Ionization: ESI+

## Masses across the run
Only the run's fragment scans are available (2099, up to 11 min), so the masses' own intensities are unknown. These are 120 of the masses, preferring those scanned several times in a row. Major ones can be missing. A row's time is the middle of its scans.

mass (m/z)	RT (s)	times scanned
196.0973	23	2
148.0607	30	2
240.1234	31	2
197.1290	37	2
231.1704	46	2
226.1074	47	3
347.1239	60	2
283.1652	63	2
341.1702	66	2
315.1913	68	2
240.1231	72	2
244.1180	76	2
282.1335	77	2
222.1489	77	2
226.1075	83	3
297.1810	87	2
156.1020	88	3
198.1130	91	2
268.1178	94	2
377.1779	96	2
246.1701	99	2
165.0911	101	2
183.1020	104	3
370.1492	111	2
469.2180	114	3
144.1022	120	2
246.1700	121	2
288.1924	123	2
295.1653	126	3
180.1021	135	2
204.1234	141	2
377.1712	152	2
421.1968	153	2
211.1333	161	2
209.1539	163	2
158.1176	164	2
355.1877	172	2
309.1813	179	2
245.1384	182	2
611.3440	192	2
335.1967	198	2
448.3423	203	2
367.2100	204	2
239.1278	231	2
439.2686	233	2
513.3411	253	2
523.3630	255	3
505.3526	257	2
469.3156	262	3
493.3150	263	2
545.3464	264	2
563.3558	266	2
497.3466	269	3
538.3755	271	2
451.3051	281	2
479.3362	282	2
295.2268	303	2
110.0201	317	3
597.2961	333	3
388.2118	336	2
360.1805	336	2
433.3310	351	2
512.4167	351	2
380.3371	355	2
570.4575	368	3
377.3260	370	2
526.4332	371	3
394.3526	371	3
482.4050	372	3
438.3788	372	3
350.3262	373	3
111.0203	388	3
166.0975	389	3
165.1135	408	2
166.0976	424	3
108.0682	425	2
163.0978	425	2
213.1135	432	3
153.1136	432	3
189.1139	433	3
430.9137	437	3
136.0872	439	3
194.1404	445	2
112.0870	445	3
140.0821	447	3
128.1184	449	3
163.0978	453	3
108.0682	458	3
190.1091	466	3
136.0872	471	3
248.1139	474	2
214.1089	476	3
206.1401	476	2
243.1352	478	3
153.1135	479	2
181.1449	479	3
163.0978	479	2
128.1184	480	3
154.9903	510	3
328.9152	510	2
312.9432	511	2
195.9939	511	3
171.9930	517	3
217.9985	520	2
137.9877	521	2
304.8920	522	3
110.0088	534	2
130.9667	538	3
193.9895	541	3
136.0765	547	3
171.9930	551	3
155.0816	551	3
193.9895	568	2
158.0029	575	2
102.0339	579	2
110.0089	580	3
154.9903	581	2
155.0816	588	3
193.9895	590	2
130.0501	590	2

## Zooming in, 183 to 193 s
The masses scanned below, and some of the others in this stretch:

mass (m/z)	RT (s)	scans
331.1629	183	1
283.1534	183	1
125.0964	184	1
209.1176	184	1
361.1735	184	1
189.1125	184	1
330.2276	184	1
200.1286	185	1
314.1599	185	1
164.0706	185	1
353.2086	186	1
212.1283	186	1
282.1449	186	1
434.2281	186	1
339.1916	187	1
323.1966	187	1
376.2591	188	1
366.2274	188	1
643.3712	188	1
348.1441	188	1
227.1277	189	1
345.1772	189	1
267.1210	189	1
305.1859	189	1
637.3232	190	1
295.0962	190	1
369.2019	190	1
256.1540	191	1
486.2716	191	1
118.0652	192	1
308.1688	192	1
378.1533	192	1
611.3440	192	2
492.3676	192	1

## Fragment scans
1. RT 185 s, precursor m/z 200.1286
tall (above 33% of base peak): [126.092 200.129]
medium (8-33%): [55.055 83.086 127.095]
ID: C10H18NO3+; most likely C10H17NO3 as [M+H]+. No structure assigned. Confidence 0.96.
Assigned peaks:
  55.055: C4H7+ (loss of C6H11NO3)
  83.086: C6H11+ (loss of C4H7NO3)
  126.092: C7H12NO+ (loss of C3H6O2)
  200.129: C10H18NO3+ (precursor)

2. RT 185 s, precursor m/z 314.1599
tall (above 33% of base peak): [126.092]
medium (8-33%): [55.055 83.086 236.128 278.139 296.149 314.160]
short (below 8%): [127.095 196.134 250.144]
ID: The ion is C15H24NO6+. Confidence 0.97.
Assigned peaks:
  55.055: C4H7+
  83.086: C6H11+
  126.092: C7H12NO+ (loss of C8H12O5)
  196.134: C11H18NO2+ (loss of C4H6O4)
  236.128: C13H18NO3+ (loss of C2H6O3)
  250.144: C14H20NO3+ (loss of CH2O2 + H2O)
  278.139: C15H20NO4+ (loss of 2 H2O)
  296.149: C15H22NO5+ (loss of H2O)
  314.160: C15H24NO6+ (precursor)

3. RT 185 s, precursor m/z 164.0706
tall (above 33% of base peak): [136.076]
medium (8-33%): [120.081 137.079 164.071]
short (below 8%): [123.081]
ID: The ion is C9H10NO2+. Confidence 0.98.
Assigned peaks:
  120.081: C8H10N+ (loss of CO2)
  136.076: C8H10NO+ (loss of CO)
  164.071: C9H10NO2+ (precursor)
Possible structures for C9H11NO3 [M+H-H2O]+ (probability):
  Tyrosine, NC(Cc1ccc(O)cc1)C(=O)O (15%)
  2-(2-imino-6-oxocyclohexylidene)propanoic acid, CC(C(=O)O)=C1C(=N)CCCC1=O (5%)
  CC(=O)c1c(CO)cnc(C)c1O (4%)
  3-Hydroxyphenylalanine, NC(Cc1cccc(O)c1)C(=O)O (3%)
  none of these (73%)

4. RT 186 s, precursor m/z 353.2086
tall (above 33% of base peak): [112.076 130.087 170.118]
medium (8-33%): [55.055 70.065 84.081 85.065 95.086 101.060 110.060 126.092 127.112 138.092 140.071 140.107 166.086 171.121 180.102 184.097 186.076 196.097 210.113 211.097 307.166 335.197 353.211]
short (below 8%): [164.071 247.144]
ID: Ranked ion formulas (unconfirmed): C18H29N2O5+ 0.60. If right, neutral C18H28N2O5, [M+H]+. Assuming C18H29N2O5+: peaks explained: 335.197 C18H27N2O4+, 307.166 C16H23N2O4+, 247.144 C14H19N2O2+, 211.097 C11H15O4+, 210.113 C11H16NO3+, 196.097 C10H14NO3+, 186.076 C8H12NO4+, 184.097 C9H14NO3+, 180.102 C10H14NO2+, 170.118 C9H16NO2+, 166.086 C9H12NO2+, 164.071 C9H10NO2+, 140.107 C8H14NO+, 140.071 C7H10NO2+, 138.092 C8H12NO+, 130.087 C6H12NO2+, 127.112 C8H15O+, 126.092 C7H12NO+, 112.076 C6H10NO+, 110.060 C6H8NO+, 101.060 C5H9O2+, 95.086 C7H11+, 85.065 C5H9O+, 84.081 C5H10N+, 70.065 C4H8N+, 55.055 C4H7+.

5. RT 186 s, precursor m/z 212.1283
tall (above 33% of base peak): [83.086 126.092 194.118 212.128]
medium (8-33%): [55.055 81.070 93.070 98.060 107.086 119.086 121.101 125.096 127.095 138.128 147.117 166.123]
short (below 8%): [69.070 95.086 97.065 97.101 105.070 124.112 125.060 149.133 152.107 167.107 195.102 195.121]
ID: C11H18NO3+; most likely C11H17NO3 as [M+H]+. No structure assigned. Confidence 0.83.
Assigned peaks:
  55.055: C4H7+ (loss of C7H11NO3)
  69.070: C5H9+ (loss of C6H9NO3)
  81.070: C6H9+ (loss of C5H9NO3)
  83.086: C6H11+ (loss of C5H7NO3)
  93.070: C7H9+ (loss of C4H9NO3)
  95.086: C7H11+ (loss of C4H7NO3)
  97.065: C6H9O+ (loss of C5H9NO2)
  97.101: C7H13+ (loss of C4H5NO3)
  98.060: C5H8NO+ (loss of C6H10O2)
  105.070: C8H9+ (loss of C3H9NO3)
  107.086: C8H11+ (loss of C3H7NO3)
  119.086: C9H11+ (loss of C2H7NO3)
  121.101: C9H13+ (loss of C2H5NO3)
  124.112: C8H14N+ (loss of C3H4O3)
  125.060: C7H9O2+ (loss of C4H9NO)
  125.096: C8H13O+ (loss of C3H5NO2)
  126.092: C7H12NO+ (loss of C4H6O2)
  138.128: C9H16N+ (loss of C2H2O3)
  152.107: C9H14NO+ (loss of C2H4O2)
  166.123: C10H16NO+ (loss of CH2O2)
  167.107: C10H15O2+ (loss of CH3NO)
  194.118: C11H16NO2+ (loss of H2O)
  195.102: C11H15O3+ (loss of NH3)
  212.128: C11H18NO3+ (precursor)

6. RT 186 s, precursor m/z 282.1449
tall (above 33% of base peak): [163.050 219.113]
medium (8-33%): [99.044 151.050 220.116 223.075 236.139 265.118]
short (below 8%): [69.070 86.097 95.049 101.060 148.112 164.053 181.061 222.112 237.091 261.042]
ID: C13H20N3O4+; most likely C13H19N3O4 as [M+H]+. No structure assigned. Confidence 0.72.
Assigned peaks:
  69.070: C5H9+
  86.097: C5H12N+ (loss of C8H8N2O4)
  95.049: C6H7O+ (loss of C7H13N3O3)
  99.044: C5H7O2+ (loss of C8H13N3O2)
  101.060: C5H9O2+ (loss of C8H11N3O2)
  148.112: C10H14N+ (loss of C3H6N2O4)
  151.050: C7H7N2O2+ (loss of C6H13NO2)
  163.050: C8H7N2O2+ (loss of C5H13NO2)
  181.061: C8H9N2O3+ (loss of C5H11NO)
  219.113: C12H15N2O2+ (loss of CH5NO2)
  222.112: C12H16NO3+ (loss of CH4N2O)
  236.139: C12H18N3O2+ (loss of CH2O2)
  265.118: C13H17N2O4+ (loss of NH3)

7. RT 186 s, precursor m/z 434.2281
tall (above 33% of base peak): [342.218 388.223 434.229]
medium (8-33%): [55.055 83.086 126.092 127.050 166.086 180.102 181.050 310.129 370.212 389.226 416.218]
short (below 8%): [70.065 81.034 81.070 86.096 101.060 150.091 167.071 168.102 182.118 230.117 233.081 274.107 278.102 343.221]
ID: Ion formula probably C22H32N3O6+. Confidence 0.83.
Assigned peaks:
  55.055: C4H7+
  70.065: C4H8N+
  81.034: C5H5O+
  81.070: C6H9+
  83.086: C6H11+
  86.096: C5H12N+
  101.060: C5H9O2+
  126.092: C7H12NO+
  127.050: C5H7N2O2+
  150.091: C9H12NO+
  166.086: C9H12NO2+
  167.071: C9H11O3+
  168.102: C9H14NO2+
  180.102: C10H14NO2+
  181.050: C9H9O4+
  182.118: C10H16NO2+
  230.117: C14H16NO2+
  233.081: C13H13O4+
  274.107: C15H16NO4+ (loss of C7H16N2O2)
  278.102: C14H16NO5+ (loss of C8H16N2O)
  310.129: C15H20NO6+ (loss of C7H12N2)
  342.218: C20H28N3O2+ (loss of C2H4O4)
  370.212: C21H28N3O3+ (loss of CH2O2 + H2O)
  388.223: C21H30N3O4+ (loss of CH2O2)
  416.218: C22H30N3O5+ (loss of H2O)
  434.229: C22H32N3O6+ (precursor)

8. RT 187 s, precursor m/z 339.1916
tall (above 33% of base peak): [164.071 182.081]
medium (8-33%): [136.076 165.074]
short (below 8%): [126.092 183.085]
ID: Ranked ion formulas (unconfirmed): C17H27N2O5+ 0.68. Assuming C17H27N2O5+: fragment formulas: 182.081 C9H12NO3+, 164.071 C9H10NO2+, 136.076 C8H10NO+, 126.092 C7H12NO+.

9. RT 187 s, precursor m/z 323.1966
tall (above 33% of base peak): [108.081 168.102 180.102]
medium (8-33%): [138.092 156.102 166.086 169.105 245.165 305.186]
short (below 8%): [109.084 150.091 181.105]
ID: Ion formula probably C17H27N2O4+. Confidence 0.64.
Assigned peaks:
  108.081: C7H10N+
  138.092: C8H12NO+ (loss of C9H15NO3)
  150.091: C9H12NO+ (loss of C8H15NO3)
  156.102: C8H14NO2+ (loss of C9H13NO2)
  166.086: C9H12NO2+ (loss of C8H15NO2)
  168.102: C9H14NO2+ (loss of C8H13NO2)
  180.102: C10H14NO2+ (loss of C7H13NO2)
  245.165: C15H21N2O+ (loss of C2H6O3)
  305.186: C17H25N2O3+ (loss of H2O)

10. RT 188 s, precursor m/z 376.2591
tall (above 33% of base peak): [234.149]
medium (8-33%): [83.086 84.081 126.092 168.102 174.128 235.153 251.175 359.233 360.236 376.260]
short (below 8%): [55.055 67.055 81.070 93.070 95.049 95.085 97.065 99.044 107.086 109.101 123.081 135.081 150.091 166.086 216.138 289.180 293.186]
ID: C21H34N3O3+; most likely C21H33N3O3 as [M+H]+. No structure assigned. Confidence 0.90.
Assigned peaks:
  55.055: C4H7+
  67.055: C5H7+
  81.070: C6H9+
  83.086: C6H11+
  84.081: C5H10N+
  93.070: C7H9+
  95.049: C6H7O+
  95.085: C7H11+
  97.065: C6H9O+
  99.044: C5H7O2+
  107.086: C8H11+
  109.101: C8H13+
  123.081: C8H11O+
  126.092: C7H12NO+
  135.081: C9H11O+
  150.091: C9H12NO+
  166.086: C9H12NO2+
  168.102: C9H14NO2+
  174.128: C12H16N+
  216.138: C14H18NO+ (loss of C7H16N2O2)
  234.149: C14H20NO2+ (loss of C7H14N2O)
  251.175: C14H23N2O2+ (loss of C7H11NO)
  289.180: C18H25O3+ (loss of C3H9N3)
  293.186: C16H25N2O3+ (loss of C5H9N)
  359.233: C21H31N2O3+ (loss of NH3)
  376.260: C21H34N3O3+ (precursor)

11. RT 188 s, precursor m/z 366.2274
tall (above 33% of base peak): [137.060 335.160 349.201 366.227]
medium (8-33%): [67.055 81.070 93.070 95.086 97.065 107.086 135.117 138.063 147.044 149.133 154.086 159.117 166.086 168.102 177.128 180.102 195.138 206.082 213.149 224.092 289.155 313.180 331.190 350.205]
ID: The ion is C20H32NO5+. Confidence 0.98.
Assigned peaks:
  67.055: C5H7+
  81.070: C6H9+
  93.070: C7H9+
  95.086: C7H11+
  97.065: C6H9O+
  107.086: C8H11+
  135.117: C10H15+
  137.060: C8H9O2+
  147.044: C9H7O2+
  149.133: C11H17+
  154.086: C8H12NO2+
  159.117: C12H15+
  166.086: C9H12NO2+
  168.102: C9H14NO2+ (loss of C11H18O3)
  177.128: C12H17O+ (loss of C8H15NO4)
  180.102: C10H14NO2+ (loss of C10H18O3)
  195.138: C12H19O2+ (loss of C8H13NO3)
  206.082: C11H12NO3+ (loss of C9H20O2)
  213.149: C12H21O3+ (loss of C8H11NO2)
  224.092: C11H14NO4+ (loss of C9H18O)
  313.180: C20H25O3+ (loss of 2 H2O + NH3)
  331.190: C20H27O4+ (loss of H2O + NH3)
  349.201: C20H29O5+ (loss of NH3)
  366.227: C20H32NO5+ (precursor)

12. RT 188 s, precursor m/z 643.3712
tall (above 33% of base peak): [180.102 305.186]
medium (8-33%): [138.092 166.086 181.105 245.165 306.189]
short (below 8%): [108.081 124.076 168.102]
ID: Small ions: 138.092 C8H12NO+, 124.076 C7H10NO+.

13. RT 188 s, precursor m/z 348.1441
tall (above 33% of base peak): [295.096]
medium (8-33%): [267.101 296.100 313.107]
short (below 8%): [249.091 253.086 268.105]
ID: The ion is C18H22NO6+. Confidence 0.99.
Assigned peaks:
  249.091: C17H13O2+
  253.086: C16H13O3+
  267.101: C17H15O3+
  295.096: C18H15O4+ (loss of 2 H2O + NH3)
  313.107: C18H17O5+ (loss of H2O + NH3)

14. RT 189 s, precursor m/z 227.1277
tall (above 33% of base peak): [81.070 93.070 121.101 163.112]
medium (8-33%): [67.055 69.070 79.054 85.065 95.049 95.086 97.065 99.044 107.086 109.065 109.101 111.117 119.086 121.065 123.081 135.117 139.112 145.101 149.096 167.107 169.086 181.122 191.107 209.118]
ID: The ion is C12H19O4+. Confidence 1.00.
Assigned peaks:
  67.055: C5H7+ (loss of C7H12O4)
  69.070: C5H9+ (loss of C7H10O4)
  79.054: C6H7+ (loss of C6H12O4)
  81.070: C6H9+ (loss of C6H10O4)
  85.065: C5H9O+ (loss of C7H10O3)
  93.070: C7H9+ (loss of C5H10O4)
  95.049: C6H7O+ (loss of C6H12O3)
  95.086: C7H11+ (loss of C5H8O4)
  97.065: C6H9O+ (loss of C6H10O3)
  99.044: C5H7O2+ (loss of C7H12O2)
  107.086: C8H11+ (loss of C4H8O4)
  109.065: C7H9O+ (loss of C5H10O3)
  109.101: C8H13+ (loss of C4H6O4)
  111.117: C8H15+ (loss of C4H4O4)
  119.086: C9H11+ (loss of C3H8O4)
  121.065: C8H9O+ (loss of C4H10O3)
  121.101: C9H13+ (loss of C3H6O4)
  123.081: C8H11O+ (loss of C4H8O3)
  135.117: C10H15+ (loss of C2H4O4)
  139.112: C9H15O+ (loss of C3H4O3)
  145.101: C11H13+
  149.096: C10H13O+ (loss of C2H6O3)
  163.112: C11H15O+ (loss of CH2O2 + H2O)
  167.107: C10H15O2+ (loss of C2H4O2)
  169.086: C9H13O3+ (loss of C3H6O)
  181.122: C11H17O2+ (loss of CH2O2)
  191.107: C12H15O2+ (loss of 2 H2O)
  209.118: C12H17O3+ (loss of H2O)

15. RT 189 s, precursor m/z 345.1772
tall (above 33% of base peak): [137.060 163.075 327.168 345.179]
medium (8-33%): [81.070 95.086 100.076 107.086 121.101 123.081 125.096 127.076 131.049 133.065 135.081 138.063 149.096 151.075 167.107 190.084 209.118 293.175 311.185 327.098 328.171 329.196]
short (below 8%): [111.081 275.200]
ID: Ranked ion formulas (unconfirmed): C14H25N4O6+ 0.69. If right, neutral C14H24N4O6, [M+H]+. Assuming C14H25N4O6+: assigned product ions: 327.168 C14H23N4O5+, 209.118 C12H17O3+, 167.107 C10H15O2+, 163.075 C10H11O2+, 151.075 C9H11O2+, 149.096 C10H13O+, 137.060 C8H9O2+, 135.081 C9H11O+, 133.065 C9H9O+, 131.049 C9H7O+, 127.076 C7H11O2+, 125.096 C8H13O+, 123.081 C8H11O+, 121.101 C9H13+, 111.081 C7H11O+, 107.086 C8H11+, 100.076 C5H10NO+, 95.086 C7H11+, 81.070 C6H9+. Neutral losses: H2O to 327.168.

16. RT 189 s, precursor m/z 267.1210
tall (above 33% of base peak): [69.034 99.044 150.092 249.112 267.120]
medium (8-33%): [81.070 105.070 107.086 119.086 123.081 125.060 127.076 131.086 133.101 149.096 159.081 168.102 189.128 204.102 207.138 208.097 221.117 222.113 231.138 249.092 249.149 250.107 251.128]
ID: C12H20NaO5+; most likely C12H20O5 as [M+Na]+. No structure assigned. This scan alone may not settle the call. Confidence 0.72.
Assigned peaks:
  69.034: C4H5O+ (loss of C8H15NaO4)
  81.070: C6H9+ (loss of C6H11NaO5)
  99.044: C5H7O2+ (loss of C7H13NaO3)
  105.070: C8H9+
  107.086: C8H11+ (loss of C4H9NaO5)
  119.086: C9H11+
  123.081: C8H11O+ (loss of C4H9NaO4)
  125.060: C7H9O2+ (loss of C5H11NaO3)
  127.076: C7H11O2+ (loss of C5H9NaO3)
  131.086: C10H11+
  133.101: C10H13+
  149.096: C10H13O+
  159.081: C11H11O+
  267.120: C12H20NaO5+ (precursor)

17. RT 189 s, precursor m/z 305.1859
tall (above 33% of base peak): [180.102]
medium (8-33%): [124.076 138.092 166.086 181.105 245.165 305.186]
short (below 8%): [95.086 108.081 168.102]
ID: The ion is C17H25N2O3+. Confidence 0.98.
Assigned peaks:
  95.086: C7H11+
  108.081: C7H10N+ (loss of C10H15NO3)
  124.076: C7H10NO+ (loss of C10H15NO2)
  138.092: C8H12NO+ (loss of C9H13NO2)
  166.086: C9H12NO2+ (loss of C8H13NO)
  168.102: C9H14NO2+ (loss of C8H11NO)
  180.102: C10H14NO2+ (loss of C7H11NO)
  245.165: C15H21N2O+ (loss of C2H4O2)
  305.186: C17H25N2O3+ (precursor)

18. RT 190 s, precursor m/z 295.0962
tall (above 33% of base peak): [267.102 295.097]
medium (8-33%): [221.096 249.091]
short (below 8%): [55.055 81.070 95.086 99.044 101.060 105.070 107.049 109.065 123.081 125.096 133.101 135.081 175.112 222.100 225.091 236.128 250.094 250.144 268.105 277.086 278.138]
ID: The ion is C18H15O4+. Confidence 1.00.
Assigned peaks:
  55.055: C4H7+
  81.070: C6H9+
  99.044: C5H7O2+ (loss of C13H8O2)
  105.070: C8H9+ (loss of C10H6O4)
  107.049: C7H7O+ (loss of C11H8O3)
  109.065: C7H9O+ (loss of C11H6O3)
  221.096: C16H13O+ (loss of C2H2O3)
  225.091: C15H13O2+ (loss of C3H2O2)
  249.091: C17H13O2+ (loss of CH2O2)
  267.102: C17H15O3+ (loss of CO)
  277.086: C18H13O3+ (loss of H2O)
  295.097: C18H15O4+ (precursor)

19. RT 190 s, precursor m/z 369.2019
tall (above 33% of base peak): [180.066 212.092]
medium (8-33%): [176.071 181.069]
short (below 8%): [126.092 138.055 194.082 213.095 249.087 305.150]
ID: Ion formula probably C18H29N2O6+. Confidence 0.51.
Assigned peaks:
  126.092: C7H12NO+
  138.055: C7H8NO2+
  176.071: C10H10NO2+ (loss of C8H19NO4)
  180.066: C9H10NO3+ (loss of C9H19NO3)
  194.082: C10H12NO3+ (loss of C8H17NO3)
  212.092: C10H14NO4+ (loss of C8H15NO2)
  305.150: C16H21N2O4+

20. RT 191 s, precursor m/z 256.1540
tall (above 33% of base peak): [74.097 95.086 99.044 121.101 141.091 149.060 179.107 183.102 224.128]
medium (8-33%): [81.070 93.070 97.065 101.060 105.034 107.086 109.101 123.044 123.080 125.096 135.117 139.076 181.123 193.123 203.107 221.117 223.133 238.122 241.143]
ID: The ion is C13H22NO4+. Confidence 0.98.
Assigned peaks:
  81.070: C6H9+ (loss of C7H13NO4)
  93.070: C7H9+ (loss of C6H13NO4)
  95.086: C7H11+ (loss of C6H11NO4)
  97.065: C6H9O+ (loss of C7H13NO3)
  99.044: C5H7O2+ (loss of C8H15NO2)
  101.060: C5H9O2+ (loss of C8H13NO2)
  105.034: C7H5O+
  107.086: C8H11+ (loss of C5H11NO4)
  109.101: C8H13+ (loss of C5H9NO4)
  121.101: C9H13+ (loss of C4H9NO4)
  123.044: C7H7O2+ (loss of C6H15NO2)
  123.080: C8H11O+ (loss of C5H11NO3)
  125.096: C8H13O+ (loss of C5H9NO3)
  135.117: C10H15+ (loss of C3H7NO4)
  139.076: C8H11O2+ (loss of C5H11NO2)
  141.091: C8H13O2+ (loss of C5H9NO2)
  179.107: C11H15O2+ (loss of C2H7NO2)
  181.123: C11H17O2+ (loss of C2H5NO2)
  183.102: C10H15O3+ (loss of C3H7NO)
  193.123: C12H17O2+ (loss of CH5NO2)
  203.107: C13H15O2+ (loss of 2 H2O + NH3)
  221.117: C13H17O3+ (loss of H2O + NH3)
  224.128: C12H18NO3+ (loss of CH4O)

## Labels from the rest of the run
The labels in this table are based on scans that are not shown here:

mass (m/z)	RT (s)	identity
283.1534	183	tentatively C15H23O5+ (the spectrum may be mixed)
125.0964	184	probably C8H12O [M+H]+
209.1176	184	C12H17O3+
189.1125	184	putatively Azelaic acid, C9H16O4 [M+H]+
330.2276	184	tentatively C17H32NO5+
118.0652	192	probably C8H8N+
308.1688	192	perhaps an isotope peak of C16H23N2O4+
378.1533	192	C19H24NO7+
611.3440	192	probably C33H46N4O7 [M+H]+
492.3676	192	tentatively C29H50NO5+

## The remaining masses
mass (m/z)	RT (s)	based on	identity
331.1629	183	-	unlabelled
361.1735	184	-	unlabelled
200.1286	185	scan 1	probably C10H17NO3 [M+H]+
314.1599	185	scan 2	C15H24NO6+
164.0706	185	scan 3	C9H10NO2+
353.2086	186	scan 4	unlabelled
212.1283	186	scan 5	probably C11H17NO3 [M+H]+
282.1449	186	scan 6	probably C13H19N3O4 [M+H]+
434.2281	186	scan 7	tentatively C22H32N3O6+
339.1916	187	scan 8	unlabelled
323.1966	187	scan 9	tentatively C17H27N2O4+
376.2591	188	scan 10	probably C21H33N3O3 [M+H]+
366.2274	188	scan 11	C20H32NO5+
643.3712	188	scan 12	unlabelled
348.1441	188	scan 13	C18H22NO6+
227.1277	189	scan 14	C12H19O4+
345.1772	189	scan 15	unlabelled
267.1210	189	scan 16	probably C12H20O5 [M+Na]+
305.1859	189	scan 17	C17H25N2O3+
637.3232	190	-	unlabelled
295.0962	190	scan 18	C18H15O4+
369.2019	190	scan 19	tentatively C18H29N2O6+
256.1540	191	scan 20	C13H22NO4+
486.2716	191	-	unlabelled